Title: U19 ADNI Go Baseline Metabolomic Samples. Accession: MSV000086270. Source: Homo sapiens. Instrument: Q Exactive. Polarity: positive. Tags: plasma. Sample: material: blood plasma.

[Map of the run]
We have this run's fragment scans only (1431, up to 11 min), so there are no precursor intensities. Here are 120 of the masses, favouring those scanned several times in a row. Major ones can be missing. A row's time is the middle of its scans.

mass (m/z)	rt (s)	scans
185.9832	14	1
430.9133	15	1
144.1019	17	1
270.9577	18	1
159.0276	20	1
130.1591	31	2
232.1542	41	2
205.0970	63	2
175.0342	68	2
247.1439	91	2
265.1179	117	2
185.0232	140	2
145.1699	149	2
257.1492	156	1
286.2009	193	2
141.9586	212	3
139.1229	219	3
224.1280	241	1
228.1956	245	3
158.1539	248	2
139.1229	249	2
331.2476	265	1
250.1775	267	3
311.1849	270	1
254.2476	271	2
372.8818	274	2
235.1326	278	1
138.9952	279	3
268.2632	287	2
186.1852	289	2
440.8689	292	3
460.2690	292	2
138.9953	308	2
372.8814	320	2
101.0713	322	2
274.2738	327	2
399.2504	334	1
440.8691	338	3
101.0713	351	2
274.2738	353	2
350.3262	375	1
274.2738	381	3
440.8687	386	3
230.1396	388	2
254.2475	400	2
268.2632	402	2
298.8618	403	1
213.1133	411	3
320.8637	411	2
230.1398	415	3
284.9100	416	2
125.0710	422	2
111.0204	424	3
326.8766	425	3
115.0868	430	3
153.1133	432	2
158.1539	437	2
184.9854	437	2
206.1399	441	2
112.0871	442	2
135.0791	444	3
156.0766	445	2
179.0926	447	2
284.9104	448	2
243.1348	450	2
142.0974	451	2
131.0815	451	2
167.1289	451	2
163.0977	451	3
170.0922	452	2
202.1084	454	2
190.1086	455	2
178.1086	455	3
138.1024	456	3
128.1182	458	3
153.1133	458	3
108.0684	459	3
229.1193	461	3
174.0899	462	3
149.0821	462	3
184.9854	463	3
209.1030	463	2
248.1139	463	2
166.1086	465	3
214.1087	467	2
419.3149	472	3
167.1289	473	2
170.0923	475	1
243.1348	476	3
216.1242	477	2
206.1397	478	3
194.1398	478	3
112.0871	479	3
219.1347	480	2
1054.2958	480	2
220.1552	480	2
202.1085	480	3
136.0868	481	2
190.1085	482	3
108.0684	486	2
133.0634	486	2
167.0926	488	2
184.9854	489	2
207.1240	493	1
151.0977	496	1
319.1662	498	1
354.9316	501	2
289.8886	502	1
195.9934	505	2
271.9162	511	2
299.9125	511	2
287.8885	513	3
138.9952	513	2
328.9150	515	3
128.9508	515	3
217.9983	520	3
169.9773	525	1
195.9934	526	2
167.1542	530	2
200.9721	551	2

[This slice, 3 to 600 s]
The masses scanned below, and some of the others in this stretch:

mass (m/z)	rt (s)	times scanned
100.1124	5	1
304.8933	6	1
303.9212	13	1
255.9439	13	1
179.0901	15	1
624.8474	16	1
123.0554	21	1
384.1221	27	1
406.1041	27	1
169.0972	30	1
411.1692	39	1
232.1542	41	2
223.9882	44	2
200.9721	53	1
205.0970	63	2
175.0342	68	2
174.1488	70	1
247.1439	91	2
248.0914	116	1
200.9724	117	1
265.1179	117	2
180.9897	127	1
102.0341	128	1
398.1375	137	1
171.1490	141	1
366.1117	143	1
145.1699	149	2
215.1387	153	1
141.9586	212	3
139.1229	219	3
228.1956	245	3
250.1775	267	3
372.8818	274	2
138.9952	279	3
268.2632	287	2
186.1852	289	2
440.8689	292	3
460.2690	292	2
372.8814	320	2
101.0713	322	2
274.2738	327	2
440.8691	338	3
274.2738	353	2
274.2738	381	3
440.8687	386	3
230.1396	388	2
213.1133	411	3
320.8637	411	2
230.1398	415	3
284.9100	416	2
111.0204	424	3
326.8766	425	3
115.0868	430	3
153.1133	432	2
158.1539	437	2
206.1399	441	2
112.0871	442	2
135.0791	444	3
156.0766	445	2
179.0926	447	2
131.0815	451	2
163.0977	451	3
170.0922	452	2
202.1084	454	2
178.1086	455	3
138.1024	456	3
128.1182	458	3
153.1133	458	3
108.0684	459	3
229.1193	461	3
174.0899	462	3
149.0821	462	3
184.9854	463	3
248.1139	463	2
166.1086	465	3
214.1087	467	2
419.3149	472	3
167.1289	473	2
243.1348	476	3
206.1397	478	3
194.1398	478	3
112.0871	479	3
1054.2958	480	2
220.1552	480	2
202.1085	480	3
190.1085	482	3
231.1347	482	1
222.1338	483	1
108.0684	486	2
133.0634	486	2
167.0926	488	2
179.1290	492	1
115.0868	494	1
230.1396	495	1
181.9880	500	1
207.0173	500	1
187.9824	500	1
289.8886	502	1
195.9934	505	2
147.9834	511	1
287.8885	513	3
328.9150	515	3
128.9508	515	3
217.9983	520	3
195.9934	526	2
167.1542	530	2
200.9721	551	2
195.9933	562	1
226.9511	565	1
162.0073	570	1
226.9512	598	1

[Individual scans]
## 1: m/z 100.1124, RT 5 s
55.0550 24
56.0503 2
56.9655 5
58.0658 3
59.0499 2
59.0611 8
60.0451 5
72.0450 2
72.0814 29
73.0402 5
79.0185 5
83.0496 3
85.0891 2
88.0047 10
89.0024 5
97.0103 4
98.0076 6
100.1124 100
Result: Likely formula C6H13N ([M+H]+, ion C6H14N+).

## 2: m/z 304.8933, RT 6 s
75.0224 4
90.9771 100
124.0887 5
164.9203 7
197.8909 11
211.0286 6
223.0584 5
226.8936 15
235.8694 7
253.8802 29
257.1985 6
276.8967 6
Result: Likely inorganic or metal-containing ion. Confidence 0.80.

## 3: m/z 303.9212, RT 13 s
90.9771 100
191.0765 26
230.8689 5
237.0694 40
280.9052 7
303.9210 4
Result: Likely inorganic or metal-containing ion. Confidence 0.80.

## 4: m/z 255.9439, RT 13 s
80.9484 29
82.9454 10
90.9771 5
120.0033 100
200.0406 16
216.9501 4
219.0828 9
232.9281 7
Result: Likely inorganic or metal-containing ion. A better scan would help confirm this. Confidence 0.78.

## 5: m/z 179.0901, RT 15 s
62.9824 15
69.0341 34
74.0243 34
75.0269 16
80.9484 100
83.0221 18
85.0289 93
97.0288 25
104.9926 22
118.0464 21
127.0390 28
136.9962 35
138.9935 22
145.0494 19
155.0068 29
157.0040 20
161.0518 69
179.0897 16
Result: Unknown.

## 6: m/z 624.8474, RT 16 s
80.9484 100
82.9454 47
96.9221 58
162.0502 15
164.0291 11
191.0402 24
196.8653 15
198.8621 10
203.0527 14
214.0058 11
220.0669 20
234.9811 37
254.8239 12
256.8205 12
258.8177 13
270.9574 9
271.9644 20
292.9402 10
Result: Likely inorganic or metal-containing ion. Confidence 0.80.

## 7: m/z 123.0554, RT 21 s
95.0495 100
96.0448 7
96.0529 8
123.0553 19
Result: Ion formula C6H7N2O+; adduct and structure open.

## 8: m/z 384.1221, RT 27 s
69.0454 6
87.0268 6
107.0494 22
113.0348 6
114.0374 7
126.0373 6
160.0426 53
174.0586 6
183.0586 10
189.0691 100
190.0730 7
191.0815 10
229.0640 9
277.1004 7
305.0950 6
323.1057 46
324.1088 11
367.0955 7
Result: Likely formula C16H21N3O6S ([M+H]+, ion C16H22N3O6S+). Confidence 0.80. Class: Carboxylic acids and derivatives.
Ranked candidates for C16H21N3O6S [M+H]+: amoxicilloic acid, CC1(C)SC(C(NC(=O)C(N)c2ccc(O)cc2)C(=O)O)NC1C(=O)O: 50% | CC(C)(S)C(N=CC(NC(=O)C(N)c1ccc(O)cc1)C(=O)O)C(=O)O: 4% | something else: 46%
Peak assignments: 69.0454 = C3H5N2+ | 87.0268 = C4H7S+ | 107.0494 = C7H7O+ | 113.0348 = C4H5N2O2+ | 114.0374 = C5H8NS+ | 126.0373 = C6H8NS+ | 160.0426 = C6H10NO2S+ | 174.0586 = C7H12NO2S+ | 183.0586 = C8H11N2OS+ | 189.0691 = C7H13N2O2S+ | 191.0815 = C10H11N2O2+ | 229.0640 = C9H13N2O3S+ | 277.1004 = C14H17N2O2S+ | 305.0950 = C15H17N2O3S+ (CH5NO3 lost) | 323.1057 = C15H19N2O4S+ (CH3NO2 lost) | 367.0955 = C16H19N2O6S+ (NH3 lost)

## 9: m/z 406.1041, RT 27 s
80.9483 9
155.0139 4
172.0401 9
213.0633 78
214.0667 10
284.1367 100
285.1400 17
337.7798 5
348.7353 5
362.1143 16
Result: Appears at about the same time as scan 8, and together they fit one molecule, C16H21N3O6S, as [M+H]+ there and [M+Na]+ here. The ion is then C16H21N3NaO6S+.
Ranked candidates for C16H21N3O6S [M+Na]+: amoxicilloic acid, CC1(C)SC(C(NC(=O)C(N)c2ccc(O)cc2)C(=O)O)NC1C(=O)O: 45% | something else: 55%
Peak assignments: 213.0633 = C10H10N2NaO2+ | 284.1367 = C14H19N3NaO2+ | 362.1143 = C15H21N3NaO4S+ (CO2 lost)

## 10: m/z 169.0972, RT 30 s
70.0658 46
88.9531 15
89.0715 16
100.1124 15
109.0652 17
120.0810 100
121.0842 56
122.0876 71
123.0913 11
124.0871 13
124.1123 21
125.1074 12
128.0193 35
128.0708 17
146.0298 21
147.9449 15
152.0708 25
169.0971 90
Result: Ion formula C8H13N2O2+; adduct and structure open.

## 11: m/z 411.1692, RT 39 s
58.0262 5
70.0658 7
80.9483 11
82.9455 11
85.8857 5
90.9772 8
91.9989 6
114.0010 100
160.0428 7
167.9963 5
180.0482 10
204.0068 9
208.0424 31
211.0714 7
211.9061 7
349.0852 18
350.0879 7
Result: Likely formula C18H26N4O5S ([M+H]+, ion C18H27N4O5S+). Confidence 0.89.
Peak assignments: 70.0658 = C4H8N+ | 91.9989 = CH2NO4+ | 114.0010 = C4H4NOS+ | 160.0428 = C6H10NO2S+ | 167.9963 = C3H6NO5S+ | 180.0482 = C9H10NOS+ | 204.0068 = C5H6N3O4S+ | 208.0424 = C10H10NO2S+ | 211.0714 = C9H11N2O4+

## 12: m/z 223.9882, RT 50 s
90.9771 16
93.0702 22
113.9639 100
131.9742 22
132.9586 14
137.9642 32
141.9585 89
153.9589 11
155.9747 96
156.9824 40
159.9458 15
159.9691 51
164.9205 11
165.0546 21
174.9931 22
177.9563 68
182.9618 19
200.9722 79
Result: Likely inorganic or metal-containing ion. Confidence 0.80.

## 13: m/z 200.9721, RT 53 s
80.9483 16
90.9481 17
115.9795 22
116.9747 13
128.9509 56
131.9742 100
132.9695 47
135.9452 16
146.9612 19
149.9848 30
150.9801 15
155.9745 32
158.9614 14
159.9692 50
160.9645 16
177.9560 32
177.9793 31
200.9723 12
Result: Probably not a sample metabolite as such: iron adduct ion, FeC5H7NO4+. Confidence 0.97.

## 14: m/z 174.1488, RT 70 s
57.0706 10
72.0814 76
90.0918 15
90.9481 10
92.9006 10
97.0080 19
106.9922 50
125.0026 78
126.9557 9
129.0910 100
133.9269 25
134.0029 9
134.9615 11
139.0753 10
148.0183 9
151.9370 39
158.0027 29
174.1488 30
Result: Likely formula C9H19NO2 ([M+H]+, ion C9H20NO2+). Much of the strong signal is not assigned to this ion.

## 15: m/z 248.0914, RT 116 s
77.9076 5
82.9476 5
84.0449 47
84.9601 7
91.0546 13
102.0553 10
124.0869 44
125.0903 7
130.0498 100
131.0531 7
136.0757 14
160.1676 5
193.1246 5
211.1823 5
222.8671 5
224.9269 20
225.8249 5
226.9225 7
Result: Tentatively N-Phenylacetylglutamic acid, O=C(O)CCC(NC(=O)Cc1ccccc1)C(=O)O or a related isomer (C13H15NO5, [M+H-H2O]+). Confidence 0.58. Class: Carboxylic acids and derivatives. A better scan would help confirm this.
Ranked candidates for C13H15NO5 [M+H-H2O]+: N-Phenylacetylglutamic acid, O=C(O)CCC(NC(=O)Cc1ccccc1)C(=O)O: 40% | something else: 60%
Peak assignments: 84.0449 = C4H6NO+ | 91.0546 = C7H7+ | 102.0553 = C4H8NO2+ | 130.0498 = C5H8NO3+ | 136.0757 = C8H10NO+

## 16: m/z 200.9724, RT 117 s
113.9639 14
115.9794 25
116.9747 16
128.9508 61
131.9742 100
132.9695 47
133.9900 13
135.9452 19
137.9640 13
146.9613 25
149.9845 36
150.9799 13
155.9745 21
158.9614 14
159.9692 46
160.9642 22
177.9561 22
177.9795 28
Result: Probably not a sample metabolite as such: iron adduct ion, FeC5H7NO4+. Confidence 0.97.

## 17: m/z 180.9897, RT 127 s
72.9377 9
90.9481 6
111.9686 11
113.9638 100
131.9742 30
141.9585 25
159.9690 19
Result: Likely inorganic or metal-containing ion. Confidence 0.80.

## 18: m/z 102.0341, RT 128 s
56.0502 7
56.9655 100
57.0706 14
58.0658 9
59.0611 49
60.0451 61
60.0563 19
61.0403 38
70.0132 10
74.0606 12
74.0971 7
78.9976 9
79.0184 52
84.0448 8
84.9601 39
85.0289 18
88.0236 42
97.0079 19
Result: No annotation.

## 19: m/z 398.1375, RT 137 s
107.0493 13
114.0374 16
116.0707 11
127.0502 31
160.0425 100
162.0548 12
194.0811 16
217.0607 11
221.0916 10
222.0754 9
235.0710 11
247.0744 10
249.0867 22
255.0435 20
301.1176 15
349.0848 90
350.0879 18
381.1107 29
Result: Ion formula C17H24N3O6S+; adduct and structure open. Confidence 0.97.
Peak assignments: 107.0493 = C7H7O+ | 114.0374 = C5H8NS+ | 116.0707 = C5H10NO2+ | 127.0502 = C5H7N2O2+ | 160.0425 = C6H10NO2S+ | 162.0548 = C9H8NO2+ | 194.0811 = C10H12NO3+ | 217.0607 = C11H9N2O3+ | 221.0916 = C11H13N2O3+ | 235.0710 = C11H11N2O4+ | 249.0867 = C12H13N2O4+ | 255.0435 = C10H11N2O4S+ | 349.0848 = C16H17N2O5S+

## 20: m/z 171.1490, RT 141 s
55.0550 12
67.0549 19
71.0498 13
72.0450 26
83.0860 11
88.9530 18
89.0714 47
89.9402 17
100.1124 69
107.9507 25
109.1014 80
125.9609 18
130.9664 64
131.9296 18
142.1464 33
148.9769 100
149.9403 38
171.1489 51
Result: Tentative composition C9H19N2O+.

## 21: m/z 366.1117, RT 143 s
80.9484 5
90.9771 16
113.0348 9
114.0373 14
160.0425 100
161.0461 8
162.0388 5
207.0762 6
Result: Tentative composition C16H20N3O5S+. Another ion of the same compound would help confirm this. Confidence 0.84.
Peak assignments: 113.0348 = C4H5N2O2+ | 114.0373 = C5H8NS+ | 160.0425 = C6H10NO2S+ | 207.0762 = C10H11N2O3+

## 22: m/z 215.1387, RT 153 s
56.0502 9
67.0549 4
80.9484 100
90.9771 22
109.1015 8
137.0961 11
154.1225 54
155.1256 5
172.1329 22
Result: Ion formula C10H19N2O3+; adduct and structure open. Much of the strong signal is not assigned to this ion.

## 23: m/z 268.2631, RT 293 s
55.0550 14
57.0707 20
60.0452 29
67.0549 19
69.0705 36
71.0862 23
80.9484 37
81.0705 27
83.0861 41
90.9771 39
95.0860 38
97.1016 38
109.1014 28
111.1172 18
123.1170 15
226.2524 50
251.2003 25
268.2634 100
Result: Tentative composition C17H34NO+. Confidence 0.77.
Ranked candidates for C17H33NO [M+H]+: N-[(E)-pentadec-2-enyl]acetamide, CCCCCCCCCCCCC=CCNC(C)=O: 9% | 1-aminoheptadec-8-en-2-one, CCCCCCCCC=CCCCCCC(=O)CN: 7% | something else: 84%
Peak assignments: 55.0550 = C4H7+ | 57.0707 = C4H9+ | 60.0452 = C2H6NO+ | 67.0549 = C5H7+ | 69.0705 = C5H9+ | 71.0862 = C5H11+ | 81.0705 = C6H9+ | 83.0861 = C6H11+ | 95.0860 = C7H11+ | 97.1016 = C7H13+ | 109.1014 = C8H13+ | 111.1172 = C8H15+ | 123.1170 = C9H15+ | 226.2524 = C15H32N+ (C2H2O lost) | 268.2634 = C17H34NO+ precursor

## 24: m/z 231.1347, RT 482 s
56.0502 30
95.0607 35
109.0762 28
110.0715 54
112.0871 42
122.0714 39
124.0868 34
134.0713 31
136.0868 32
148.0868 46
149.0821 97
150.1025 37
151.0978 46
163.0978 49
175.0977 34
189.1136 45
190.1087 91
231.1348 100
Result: Tentative composition C11H15N6+. A better scan would help confirm this. Confidence 0.79.
Peak assignments: 56.0502 = C3H6N+ | 95.0607 = C5H7N2+ | 109.0762 = C6H9N2+ | 110.0715 = C5H8N3+ | 112.0871 = C5H10N3+ | 122.0714 = C6H8N3+ | 124.0868 = C6H10N3+ | 134.0713 = C7H8N3+ (C4H7N3 lost) | 136.0868 = C7H10N3+ (C4H5N3 lost) | 148.0868 = C8H10N3+ (C3H5N3 lost) | 149.0821 = C7H9N4+ (C4H6N2 lost) | 150.1025 = C8H12N3+ (C3H3N3 lost) | 151.0978 = C7H11N4+ (C4H4N2 lost) | 163.0978 = C8H11N4+ (C3H4N2 lost) | 175.0977 = C9H11N4+ (C2H4N2 lost) | 189.1136 = C10H13N4+ (CH2N2 lost) | 190.1087 = C9H12N5+ (C2H3N lost) | 231.1348 = C11H15N6+ precursor

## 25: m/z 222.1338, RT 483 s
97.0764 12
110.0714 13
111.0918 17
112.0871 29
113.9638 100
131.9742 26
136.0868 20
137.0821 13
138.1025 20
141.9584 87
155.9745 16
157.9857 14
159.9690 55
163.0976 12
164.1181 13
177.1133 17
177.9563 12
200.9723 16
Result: Neutral losses: CH3NO to 177.1133. Small ions: 164.1181 C9H14N3+, 163.0976 C8H11N4+, 138.1025 C7H12N3+, 137.0821 C6H9N4+, 136.0868 C7H10N3+, 112.0871 C5H10N3+, 111.0918 C6H11N2+, 110.0714 C5H8N3+, 97.0764 C5H9N2+.

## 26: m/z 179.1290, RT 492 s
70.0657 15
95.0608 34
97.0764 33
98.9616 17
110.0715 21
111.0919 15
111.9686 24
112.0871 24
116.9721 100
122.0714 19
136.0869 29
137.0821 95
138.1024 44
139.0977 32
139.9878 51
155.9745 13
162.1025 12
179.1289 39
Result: Tentative composition C9H15N4+. Confidence 0.57.
Peak assignments: 70.0657 = C4H8N+ | 95.0608 = C5H7N2+ (C4H8N2 lost) | 97.0764 = C5H9N2+ (C4H6N2 lost) | 110.0715 = C5H8N3+ (C4H7N lost) | 111.0919 = C6H11N2+ (C3H4N2 lost) | 112.0871 = C5H10N3+ (C4H5N lost) | 122.0714 = C6H8N3+ (C3H7N lost) | 136.0869 = C7H10N3+ (C2H5N lost) | 137.0821 = C6H9N4+ (C3H6 lost) | 138.1024 = C7H12N3+ (C2H3N lost) | 139.0977 = C6H11N4+ (C3H4 lost) | 162.1025 = C9H12N3+ (NH3 lost) | 179.1289 = C9H15N4+ precursor

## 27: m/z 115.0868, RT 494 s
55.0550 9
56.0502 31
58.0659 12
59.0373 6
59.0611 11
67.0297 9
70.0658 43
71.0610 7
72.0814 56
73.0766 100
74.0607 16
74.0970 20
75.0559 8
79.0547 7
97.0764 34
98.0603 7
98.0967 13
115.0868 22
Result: Likely formula C5H10N2O ([M+H]+, ion C5H11N2O+). Confidence 0.89.
Peak assignments: 55.0550 = C4H7+ (CH4N2O lost) | 56.0502 = C3H6N+ (C2H5NO lost) | 58.0659 = C3H8N+ (C2H3NO lost) | 59.0611 = C2H7N2+ (C3H4O lost) | 67.0297 = C3H3N2+ | 70.0658 = C4H8N+ (CH3NO lost) | 71.0610 = C3H7N2+ (C2H4O lost) | 72.0814 = C4H10N+ (HNCO lost) | 73.0766 = C3H9N2+ (C2H2O lost) | 74.0607 = C3H8NO+ (C2H3N lost) | 75.0559 = C2H7N2O+ (C3H4 lost) | 97.0764 = C5H9N2+ (H2O lost) | 98.0603 = C5H8NO+ (NH3 lost) | 115.0868 = C5H11N2O+ precursor

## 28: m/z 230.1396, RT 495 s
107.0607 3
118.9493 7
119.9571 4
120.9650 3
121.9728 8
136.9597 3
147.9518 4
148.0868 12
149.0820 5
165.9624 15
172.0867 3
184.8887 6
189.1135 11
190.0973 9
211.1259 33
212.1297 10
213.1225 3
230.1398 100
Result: Ion formula C12H16N5+; adduct and structure open. A better scan would help confirm this.

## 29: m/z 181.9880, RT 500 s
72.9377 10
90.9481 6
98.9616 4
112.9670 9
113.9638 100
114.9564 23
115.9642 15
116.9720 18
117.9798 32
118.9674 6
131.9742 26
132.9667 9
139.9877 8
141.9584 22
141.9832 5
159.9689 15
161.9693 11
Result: Likely inorganic or metal-containing ion. Confidence 0.80.

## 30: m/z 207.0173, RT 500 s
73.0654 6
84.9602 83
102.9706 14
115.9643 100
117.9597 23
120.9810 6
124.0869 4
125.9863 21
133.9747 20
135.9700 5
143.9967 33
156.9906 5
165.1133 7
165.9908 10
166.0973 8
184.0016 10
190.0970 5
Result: Likely inorganic or metal-containing ion. A better scan would help confirm this. Confidence 0.78.

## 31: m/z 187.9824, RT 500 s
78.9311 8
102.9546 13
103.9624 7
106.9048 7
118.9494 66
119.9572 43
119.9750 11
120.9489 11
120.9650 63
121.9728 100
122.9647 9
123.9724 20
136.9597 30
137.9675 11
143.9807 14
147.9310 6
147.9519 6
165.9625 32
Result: Likely inorganic or metal-containing ion. Confidence 0.80.

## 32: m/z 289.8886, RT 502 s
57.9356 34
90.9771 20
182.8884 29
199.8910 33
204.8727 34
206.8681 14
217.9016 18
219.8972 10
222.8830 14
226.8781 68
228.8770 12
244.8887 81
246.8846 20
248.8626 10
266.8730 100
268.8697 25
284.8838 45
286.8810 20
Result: Likely inorganic or metal-containing ion. Confidence 0.80.

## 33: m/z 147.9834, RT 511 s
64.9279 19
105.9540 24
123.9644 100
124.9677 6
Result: Likely inorganic or metal-containing ion. Confidence 0.80.

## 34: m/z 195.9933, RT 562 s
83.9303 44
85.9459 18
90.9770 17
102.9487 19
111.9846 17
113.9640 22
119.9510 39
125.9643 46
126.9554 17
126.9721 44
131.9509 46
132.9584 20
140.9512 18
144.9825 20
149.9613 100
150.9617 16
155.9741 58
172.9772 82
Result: Likely inorganic or metal-containing ion. Confidence 0.80.

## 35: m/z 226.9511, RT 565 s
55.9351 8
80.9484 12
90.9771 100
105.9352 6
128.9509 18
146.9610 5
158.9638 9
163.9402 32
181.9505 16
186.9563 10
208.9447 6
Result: Likely salt cluster ion. Confidence 0.80.

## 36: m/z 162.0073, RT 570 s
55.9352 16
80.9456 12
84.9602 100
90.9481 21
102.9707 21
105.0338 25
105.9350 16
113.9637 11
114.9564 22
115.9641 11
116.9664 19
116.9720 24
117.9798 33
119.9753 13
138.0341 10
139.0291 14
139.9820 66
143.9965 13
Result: Likely inorganic or metal-containing ion. Confidence 0.80.

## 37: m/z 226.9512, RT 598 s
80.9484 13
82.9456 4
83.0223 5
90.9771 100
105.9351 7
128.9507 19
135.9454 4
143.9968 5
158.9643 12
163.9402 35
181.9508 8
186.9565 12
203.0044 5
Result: Likely salt cluster ion. Confidence 0.80.

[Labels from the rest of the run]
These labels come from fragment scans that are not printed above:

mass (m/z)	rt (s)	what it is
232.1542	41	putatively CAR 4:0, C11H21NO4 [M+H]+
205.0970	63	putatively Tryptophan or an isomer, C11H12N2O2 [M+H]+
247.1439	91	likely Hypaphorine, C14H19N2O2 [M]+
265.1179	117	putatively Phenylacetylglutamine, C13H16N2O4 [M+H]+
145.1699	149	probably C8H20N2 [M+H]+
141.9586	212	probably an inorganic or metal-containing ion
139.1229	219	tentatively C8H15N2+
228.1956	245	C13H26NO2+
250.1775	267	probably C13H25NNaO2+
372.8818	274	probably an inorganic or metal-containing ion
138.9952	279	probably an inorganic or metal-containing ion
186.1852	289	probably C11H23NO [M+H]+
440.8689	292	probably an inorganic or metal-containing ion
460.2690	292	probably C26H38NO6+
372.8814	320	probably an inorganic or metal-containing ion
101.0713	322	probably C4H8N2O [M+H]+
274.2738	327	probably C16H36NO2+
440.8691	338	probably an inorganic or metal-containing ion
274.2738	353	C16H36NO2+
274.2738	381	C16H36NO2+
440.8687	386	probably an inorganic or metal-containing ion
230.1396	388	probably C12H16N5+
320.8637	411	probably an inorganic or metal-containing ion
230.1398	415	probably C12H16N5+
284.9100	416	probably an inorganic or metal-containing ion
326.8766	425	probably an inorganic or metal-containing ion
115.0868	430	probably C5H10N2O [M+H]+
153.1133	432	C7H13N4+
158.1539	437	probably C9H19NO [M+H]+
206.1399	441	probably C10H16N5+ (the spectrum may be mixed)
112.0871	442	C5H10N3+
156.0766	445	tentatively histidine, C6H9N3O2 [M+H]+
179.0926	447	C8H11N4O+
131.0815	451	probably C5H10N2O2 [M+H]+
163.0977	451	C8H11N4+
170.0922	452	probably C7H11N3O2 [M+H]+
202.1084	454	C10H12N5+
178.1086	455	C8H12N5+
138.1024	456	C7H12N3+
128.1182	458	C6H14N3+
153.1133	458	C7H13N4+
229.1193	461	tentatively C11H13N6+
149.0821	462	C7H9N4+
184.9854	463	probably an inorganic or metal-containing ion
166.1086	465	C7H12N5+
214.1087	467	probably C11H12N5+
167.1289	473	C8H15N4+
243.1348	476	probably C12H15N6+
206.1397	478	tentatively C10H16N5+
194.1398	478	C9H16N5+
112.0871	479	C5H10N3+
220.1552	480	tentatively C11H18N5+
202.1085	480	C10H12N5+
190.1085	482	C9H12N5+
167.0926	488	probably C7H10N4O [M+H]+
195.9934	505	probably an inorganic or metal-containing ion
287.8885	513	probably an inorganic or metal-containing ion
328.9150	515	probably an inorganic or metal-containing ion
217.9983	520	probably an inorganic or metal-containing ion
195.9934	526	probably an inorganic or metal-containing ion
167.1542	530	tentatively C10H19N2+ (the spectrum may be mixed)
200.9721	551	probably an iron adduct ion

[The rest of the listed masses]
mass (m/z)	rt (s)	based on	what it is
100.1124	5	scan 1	probably C6H13N [M+H]+
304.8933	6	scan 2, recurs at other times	probably an inorganic or metal-containing ion (perhaps background, or a peak's tail)
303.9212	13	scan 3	probably an inorganic or metal-containing ion
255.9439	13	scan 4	probably an inorganic or metal-containing ion
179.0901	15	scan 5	unknown
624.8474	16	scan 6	probably an inorganic or metal-containing ion
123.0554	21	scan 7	probably C6H7N2O+
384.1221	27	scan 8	probably C16H21N3O6S [M+H]+
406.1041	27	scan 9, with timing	probably [M+Na]+ of the molecule that gives 384.1221 (C16H21N3O6S)
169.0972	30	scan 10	probably C8H13N2O2+
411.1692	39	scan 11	probably C18H26N4O5S [M+H]+
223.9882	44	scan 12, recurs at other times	probably an inorganic or metal-containing ion (perhaps background, or a peak's tail)
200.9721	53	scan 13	probably an iron adduct ion
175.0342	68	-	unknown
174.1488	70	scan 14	probably C9H19NO2 [M+H]+ (the spectrum may be mixed)
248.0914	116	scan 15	tentatively N-Phenylacetylglutamic acid or an isomer, C13H15NO5 [M+H-H2O]+
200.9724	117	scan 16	probably an iron adduct ion
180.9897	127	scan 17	probably an inorganic or metal-containing ion
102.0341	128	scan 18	unknown
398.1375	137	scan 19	C17H24N3O6S+
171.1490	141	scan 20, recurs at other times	tentatively C9H19N2O+ (perhaps background, or a peak's tail)
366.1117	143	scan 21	tentatively C16H20N3O5S+
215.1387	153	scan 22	probably C10H19N2O3+ (the spectrum may be mixed)
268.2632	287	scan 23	tentatively C17H34NO+
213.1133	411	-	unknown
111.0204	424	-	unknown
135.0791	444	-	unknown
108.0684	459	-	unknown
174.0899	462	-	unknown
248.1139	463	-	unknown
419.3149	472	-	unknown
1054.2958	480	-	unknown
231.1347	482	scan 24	tentatively C11H15N6+
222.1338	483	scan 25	unknown
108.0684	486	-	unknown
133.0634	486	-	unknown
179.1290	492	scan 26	tentatively C9H15N4+
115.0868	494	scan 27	probably C5H10N2O [M+H]+
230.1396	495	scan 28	probably C12H16N5+
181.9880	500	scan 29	probably an inorganic or metal-containing ion
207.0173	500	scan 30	probably an inorganic or metal-containing ion
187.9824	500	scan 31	probably an inorganic or metal-containing ion
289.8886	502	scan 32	probably an inorganic or metal-containing ion
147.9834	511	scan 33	probably an inorganic or metal-containing ion
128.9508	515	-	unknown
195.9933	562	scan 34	probably an inorganic or metal-containing ion
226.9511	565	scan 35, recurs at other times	probably a salt cluster ion (perhaps background, or a peak's tail)
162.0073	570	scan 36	probably an inorganic or metal-containing ion
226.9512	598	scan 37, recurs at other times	probably a salt cluster ion (perhaps background, or a peak's tail)

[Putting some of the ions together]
- At 27 s, 2 masses probably come from one molecule, C16H21N3O6S: 384.1221 [M+H]+ and 406.1041 [M+Na]+.